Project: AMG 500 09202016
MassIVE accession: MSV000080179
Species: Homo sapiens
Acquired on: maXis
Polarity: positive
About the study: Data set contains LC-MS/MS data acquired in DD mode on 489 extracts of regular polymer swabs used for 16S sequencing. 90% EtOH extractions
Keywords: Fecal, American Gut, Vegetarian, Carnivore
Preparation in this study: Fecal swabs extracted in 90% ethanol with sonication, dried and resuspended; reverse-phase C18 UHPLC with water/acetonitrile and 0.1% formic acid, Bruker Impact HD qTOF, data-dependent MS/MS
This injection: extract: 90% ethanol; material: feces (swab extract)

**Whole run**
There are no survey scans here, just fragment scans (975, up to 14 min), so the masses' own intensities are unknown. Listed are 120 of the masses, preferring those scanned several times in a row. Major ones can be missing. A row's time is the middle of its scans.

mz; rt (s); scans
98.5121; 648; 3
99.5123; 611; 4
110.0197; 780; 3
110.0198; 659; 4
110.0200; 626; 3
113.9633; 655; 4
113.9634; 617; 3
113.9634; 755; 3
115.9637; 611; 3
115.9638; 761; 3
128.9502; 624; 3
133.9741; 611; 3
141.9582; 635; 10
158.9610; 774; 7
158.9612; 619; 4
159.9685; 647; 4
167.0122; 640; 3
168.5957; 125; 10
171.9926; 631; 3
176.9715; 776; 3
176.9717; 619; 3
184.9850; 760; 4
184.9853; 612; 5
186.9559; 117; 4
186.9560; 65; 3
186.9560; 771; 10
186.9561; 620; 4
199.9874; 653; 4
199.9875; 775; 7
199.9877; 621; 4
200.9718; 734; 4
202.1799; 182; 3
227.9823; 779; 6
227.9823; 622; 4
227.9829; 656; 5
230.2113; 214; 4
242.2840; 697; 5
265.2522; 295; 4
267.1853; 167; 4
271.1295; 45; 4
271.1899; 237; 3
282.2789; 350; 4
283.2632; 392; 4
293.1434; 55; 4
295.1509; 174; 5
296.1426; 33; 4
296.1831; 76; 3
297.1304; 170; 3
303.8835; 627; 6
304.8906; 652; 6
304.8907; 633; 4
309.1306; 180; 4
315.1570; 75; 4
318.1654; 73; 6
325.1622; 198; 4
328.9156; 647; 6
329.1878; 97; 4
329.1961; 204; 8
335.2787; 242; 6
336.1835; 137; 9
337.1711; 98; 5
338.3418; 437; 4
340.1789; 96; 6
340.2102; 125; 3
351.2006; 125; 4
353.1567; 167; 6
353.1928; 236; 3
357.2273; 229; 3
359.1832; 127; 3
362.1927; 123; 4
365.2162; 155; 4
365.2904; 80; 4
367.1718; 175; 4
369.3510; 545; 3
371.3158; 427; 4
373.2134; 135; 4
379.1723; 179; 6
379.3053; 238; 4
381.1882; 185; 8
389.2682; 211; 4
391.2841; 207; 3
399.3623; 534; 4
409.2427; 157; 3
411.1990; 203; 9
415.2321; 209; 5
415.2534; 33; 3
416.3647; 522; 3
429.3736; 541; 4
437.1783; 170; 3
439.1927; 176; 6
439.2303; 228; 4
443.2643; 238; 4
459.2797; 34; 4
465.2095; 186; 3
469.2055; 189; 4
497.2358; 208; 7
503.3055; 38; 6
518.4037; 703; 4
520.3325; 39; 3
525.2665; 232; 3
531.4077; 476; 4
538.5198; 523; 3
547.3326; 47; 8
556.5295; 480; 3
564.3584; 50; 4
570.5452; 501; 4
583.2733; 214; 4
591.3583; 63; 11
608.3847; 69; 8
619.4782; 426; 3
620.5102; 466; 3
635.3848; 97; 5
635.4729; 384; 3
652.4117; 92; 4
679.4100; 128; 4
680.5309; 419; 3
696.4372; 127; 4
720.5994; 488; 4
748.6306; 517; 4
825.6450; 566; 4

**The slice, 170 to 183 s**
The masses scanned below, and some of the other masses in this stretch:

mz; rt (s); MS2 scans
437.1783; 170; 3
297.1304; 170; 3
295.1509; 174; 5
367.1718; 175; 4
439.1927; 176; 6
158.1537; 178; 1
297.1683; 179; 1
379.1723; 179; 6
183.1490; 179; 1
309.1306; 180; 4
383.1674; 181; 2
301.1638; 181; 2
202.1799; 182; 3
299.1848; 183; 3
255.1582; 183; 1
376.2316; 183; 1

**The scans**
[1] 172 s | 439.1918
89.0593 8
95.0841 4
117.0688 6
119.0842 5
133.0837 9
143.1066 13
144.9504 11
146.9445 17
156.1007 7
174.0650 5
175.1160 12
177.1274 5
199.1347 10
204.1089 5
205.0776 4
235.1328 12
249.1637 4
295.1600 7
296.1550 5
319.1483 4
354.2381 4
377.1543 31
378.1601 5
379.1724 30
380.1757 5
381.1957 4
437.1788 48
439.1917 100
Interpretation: Tentative composition C20H32NaO9+. A better scan would help confirm this.

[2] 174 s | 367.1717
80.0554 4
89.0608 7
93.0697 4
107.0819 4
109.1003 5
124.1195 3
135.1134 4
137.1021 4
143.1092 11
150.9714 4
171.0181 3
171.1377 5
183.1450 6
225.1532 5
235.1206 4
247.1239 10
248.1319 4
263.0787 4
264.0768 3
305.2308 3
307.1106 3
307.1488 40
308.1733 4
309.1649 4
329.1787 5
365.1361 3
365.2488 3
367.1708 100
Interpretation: Tentative composition C17H28NaO7+. A better scan would help confirm this.

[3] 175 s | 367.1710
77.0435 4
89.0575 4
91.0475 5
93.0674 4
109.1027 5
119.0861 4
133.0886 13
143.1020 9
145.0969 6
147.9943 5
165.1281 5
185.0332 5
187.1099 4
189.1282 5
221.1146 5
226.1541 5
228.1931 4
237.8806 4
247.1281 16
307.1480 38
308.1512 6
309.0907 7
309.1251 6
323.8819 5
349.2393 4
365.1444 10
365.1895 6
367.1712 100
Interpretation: Tentative composition C17H28NaO7+. A better scan would help confirm this.

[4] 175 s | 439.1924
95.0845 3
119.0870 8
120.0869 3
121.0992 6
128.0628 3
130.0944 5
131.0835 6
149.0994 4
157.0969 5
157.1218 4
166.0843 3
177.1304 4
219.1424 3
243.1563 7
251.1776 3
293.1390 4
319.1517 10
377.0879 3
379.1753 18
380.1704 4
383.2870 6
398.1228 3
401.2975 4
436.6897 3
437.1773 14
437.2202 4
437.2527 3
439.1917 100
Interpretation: Composition C20H32NaO9+; not identified further. A better scan would help confirm this.

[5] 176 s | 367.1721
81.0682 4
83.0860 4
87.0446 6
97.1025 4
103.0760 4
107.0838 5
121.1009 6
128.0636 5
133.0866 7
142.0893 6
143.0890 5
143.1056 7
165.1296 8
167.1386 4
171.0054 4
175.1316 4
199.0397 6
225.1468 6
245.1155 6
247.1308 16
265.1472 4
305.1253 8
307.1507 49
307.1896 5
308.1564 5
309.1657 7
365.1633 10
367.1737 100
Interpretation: Tentative composition C17H28NaO7+. Confidence 0.80.
Peak assignments:
  367.1737 C17H28NaO7+ (precursor)
  309.1657 C15H26NaO5+ (C2H2O2 lost)
  307.1507 C15H24NaO5+ (C2H4O2 lost)
  247.1308 C13H20NaO3+
  245.1155 C15H17O3+
  225.1468 C13H21O3+
  175.1316 C9H19O3+
  143.1056 C8H15O2+
  121.1009 C9H13+
  87.0446 C4H7O2+
  83.0860 C6H11+

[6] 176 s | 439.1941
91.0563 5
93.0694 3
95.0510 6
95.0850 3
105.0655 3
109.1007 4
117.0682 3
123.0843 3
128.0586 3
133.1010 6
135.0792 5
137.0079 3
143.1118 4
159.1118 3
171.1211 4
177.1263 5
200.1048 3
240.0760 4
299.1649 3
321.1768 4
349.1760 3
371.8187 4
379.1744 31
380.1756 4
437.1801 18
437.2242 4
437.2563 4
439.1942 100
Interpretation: Composition C20H32NaO9+; not identified further. A better scan would help confirm this.

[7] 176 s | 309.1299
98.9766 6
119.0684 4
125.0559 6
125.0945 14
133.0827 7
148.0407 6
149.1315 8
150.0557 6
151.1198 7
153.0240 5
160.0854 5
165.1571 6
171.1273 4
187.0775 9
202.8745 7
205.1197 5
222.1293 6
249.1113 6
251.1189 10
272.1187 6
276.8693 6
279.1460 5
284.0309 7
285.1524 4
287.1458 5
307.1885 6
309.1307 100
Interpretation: Tentative composition C14H22NaO6+. A better scan would help confirm this.

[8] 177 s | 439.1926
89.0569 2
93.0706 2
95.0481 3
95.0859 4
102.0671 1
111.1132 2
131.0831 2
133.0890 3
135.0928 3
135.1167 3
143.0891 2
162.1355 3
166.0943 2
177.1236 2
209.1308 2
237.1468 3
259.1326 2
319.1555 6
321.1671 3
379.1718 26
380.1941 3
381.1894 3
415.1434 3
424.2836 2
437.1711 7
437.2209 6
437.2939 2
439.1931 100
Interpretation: Tentative composition C20H32NaO9+. Confidence 0.58.
Peak assignments:
  439.1931 C20H32NaO9+ (precursor)
  381.1894 C20H29O7+
  379.1718 C18H28NaO7+ (C2H4O2 lost)
  321.1671 C16H26NaO5+
  237.1468 C14H21O3+
  177.1236 C10H18NaO+
  135.1167 C10H15+
  95.0859 C7H11+
  95.0481 C6H7O+

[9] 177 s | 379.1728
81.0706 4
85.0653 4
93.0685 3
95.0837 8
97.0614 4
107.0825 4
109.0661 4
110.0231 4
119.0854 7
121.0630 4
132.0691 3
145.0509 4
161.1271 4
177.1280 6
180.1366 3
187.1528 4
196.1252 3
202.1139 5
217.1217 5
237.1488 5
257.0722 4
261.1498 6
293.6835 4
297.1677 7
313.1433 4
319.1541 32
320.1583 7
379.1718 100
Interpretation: Tentative composition C18H28NaO7+. Confidence 0.53.
Peak assignments:
  379.1718 C18H28NaO7+ (precursor)
  319.1541 C18H23O5+
  297.1677 C16H25O5+ (C2H3NaO2 lost)
  237.1488 C14H21O3+
  217.1217 C14H17O2+
  121.0630 C6H10NaO+
  119.0854 C9H11+
  97.0614 C4H10NaO+
  85.0653 C5H9O+
  81.0706 C6H9+

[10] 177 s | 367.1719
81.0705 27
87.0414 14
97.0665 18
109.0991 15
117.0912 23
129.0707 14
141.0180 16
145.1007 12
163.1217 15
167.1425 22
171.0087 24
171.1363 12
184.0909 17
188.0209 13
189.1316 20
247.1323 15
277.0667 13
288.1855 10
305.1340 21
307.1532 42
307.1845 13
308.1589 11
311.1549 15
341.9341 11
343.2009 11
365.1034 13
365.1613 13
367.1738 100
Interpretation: Tentative composition C17H28NaO7+. A better scan would help confirm this.

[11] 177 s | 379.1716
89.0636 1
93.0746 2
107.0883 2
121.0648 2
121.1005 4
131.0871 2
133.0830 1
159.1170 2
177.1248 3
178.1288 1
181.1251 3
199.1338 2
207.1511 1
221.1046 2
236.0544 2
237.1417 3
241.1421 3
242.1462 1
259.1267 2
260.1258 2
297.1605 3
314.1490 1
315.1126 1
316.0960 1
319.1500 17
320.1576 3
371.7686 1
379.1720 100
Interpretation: Tentative composition C18H28NaO7+. Confidence 0.80.
Peak assignments:
  379.1720 C18H28NaO7+ (precursor)
  320.1576 C16H25NaO5+•
  319.1500 C16H24NaO5+ (C2H4O2 lost)
  241.1421 C13H21O4+
  177.1248 C10H18NaO+
  159.1170 C12H15+
  121.1005 C9H13+
  121.0648 C8H9O+

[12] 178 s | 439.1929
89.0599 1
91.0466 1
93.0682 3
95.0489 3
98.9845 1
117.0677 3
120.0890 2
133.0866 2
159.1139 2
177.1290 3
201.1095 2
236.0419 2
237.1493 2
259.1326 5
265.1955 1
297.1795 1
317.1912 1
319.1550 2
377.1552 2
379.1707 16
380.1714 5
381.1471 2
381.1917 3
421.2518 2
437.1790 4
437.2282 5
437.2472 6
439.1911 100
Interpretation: Tentative composition C20H32NaO9+.

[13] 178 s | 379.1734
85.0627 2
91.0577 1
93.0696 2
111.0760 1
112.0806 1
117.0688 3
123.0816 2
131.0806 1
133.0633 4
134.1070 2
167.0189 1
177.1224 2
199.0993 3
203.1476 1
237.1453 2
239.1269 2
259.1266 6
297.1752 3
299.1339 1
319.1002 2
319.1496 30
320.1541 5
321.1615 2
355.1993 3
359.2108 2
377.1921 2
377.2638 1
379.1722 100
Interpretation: C18H28NaO7+; most likely C18H28O7 as [M+Na]+. No structure assigned. Confidence 0.92. Likely class: Carboxylic acids and derivatives. A better scan would help confirm this.
Peak assignments:
  379.1722 C18H28NaO7+ (precursor)
  319.1496 C16H24NaO5+ (C2H4O2 lost)
  239.1269 C13H19O4+
  237.1453 C12H22NaO3+
  167.0189 C4H7O7+
  117.0688 C9H9+
  93.0696 C7H9+

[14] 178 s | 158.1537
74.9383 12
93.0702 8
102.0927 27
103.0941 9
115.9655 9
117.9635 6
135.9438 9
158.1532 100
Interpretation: Tentative composition C9H20NO+.

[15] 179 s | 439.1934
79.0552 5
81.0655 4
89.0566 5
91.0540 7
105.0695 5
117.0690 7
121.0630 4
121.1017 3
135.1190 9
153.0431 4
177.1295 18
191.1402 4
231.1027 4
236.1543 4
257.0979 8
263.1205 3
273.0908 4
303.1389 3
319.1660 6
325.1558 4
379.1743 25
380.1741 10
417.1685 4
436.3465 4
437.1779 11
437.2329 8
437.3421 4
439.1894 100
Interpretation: Low-mass fragments fit 117.0690 C9H9+, 105.0695 C8H9+, 91.0540 C7H7+.

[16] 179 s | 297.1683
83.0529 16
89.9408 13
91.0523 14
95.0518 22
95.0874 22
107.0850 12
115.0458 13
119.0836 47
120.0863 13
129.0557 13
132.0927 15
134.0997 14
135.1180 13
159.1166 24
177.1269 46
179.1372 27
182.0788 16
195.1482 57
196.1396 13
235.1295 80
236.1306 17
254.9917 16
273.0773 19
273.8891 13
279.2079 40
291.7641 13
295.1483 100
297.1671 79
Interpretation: Tentative composition C16H25O5+. A better scan would help confirm this. Some main peaks are unassigned, so the spectrum may be mixed.

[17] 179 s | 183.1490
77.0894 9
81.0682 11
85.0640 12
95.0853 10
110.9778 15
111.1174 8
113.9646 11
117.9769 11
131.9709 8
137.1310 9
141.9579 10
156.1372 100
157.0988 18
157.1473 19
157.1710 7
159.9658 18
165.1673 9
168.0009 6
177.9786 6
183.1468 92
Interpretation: Precursor loses HCN to 156.1372. Low-mass fragments fit 95.0853 C7H11+.

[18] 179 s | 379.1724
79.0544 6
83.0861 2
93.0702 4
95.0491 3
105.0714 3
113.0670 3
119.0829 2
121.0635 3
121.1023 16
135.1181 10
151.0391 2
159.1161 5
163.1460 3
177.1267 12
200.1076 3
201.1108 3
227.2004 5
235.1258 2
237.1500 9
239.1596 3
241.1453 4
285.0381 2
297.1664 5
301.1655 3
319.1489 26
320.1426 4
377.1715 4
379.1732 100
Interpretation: Tentative composition C18H28NaO7+.

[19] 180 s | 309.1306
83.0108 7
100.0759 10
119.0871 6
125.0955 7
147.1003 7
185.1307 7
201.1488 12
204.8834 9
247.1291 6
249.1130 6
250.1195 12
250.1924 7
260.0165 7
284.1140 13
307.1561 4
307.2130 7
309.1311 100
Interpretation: Tentative composition C14H22NaO6+. A better scan would help confirm this.

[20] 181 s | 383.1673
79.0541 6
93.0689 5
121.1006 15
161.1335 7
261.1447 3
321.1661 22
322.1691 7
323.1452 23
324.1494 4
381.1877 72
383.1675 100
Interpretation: C17H28NaO8+; most likely C17H28O8 as [M+Na]+. No structure assigned.

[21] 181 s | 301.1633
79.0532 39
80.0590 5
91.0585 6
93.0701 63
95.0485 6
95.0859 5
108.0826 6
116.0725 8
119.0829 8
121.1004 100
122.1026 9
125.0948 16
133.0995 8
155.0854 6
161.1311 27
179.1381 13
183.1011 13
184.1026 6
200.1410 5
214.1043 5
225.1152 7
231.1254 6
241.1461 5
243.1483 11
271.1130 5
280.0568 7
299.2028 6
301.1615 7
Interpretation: Tentative composition C15H25O6+. A better scan would help confirm this. Confidence 0.87.
Peak assignments:
  301.1615 C15H25O6+ (precursor)
  183.1011 C10H15O3+
  161.1311 C12H17+
  155.0854 C12H11+
  125.0948 C8H13O+
  121.1004 C9H13+
  95.0859 C7H11+
  95.0485 C6H7O+
  93.0701 C7H9+
  79.0532 C6H7+

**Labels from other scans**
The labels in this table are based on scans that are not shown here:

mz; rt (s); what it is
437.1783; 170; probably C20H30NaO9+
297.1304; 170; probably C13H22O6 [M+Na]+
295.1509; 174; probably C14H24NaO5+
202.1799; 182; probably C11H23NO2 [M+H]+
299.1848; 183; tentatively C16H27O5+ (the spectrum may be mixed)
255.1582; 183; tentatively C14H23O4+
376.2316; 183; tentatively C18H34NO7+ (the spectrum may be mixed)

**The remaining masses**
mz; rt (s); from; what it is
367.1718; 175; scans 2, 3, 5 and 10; tentatively C17H28NaO7+
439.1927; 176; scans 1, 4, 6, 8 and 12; tentatively C20H32NaO9+
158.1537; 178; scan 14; tentatively C9H20NO+
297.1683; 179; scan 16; tentatively C16H25O5+ (the spectrum may be mixed)
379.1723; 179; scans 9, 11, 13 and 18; probably C18H28O7 [M+Na]+
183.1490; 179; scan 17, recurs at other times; unknown (perhaps background, or a peak's tail)
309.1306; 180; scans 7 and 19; tentatively C14H22NaO6+
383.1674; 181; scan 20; probably C17H28O8 [M+Na]+
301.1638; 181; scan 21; tentatively C15H25O6+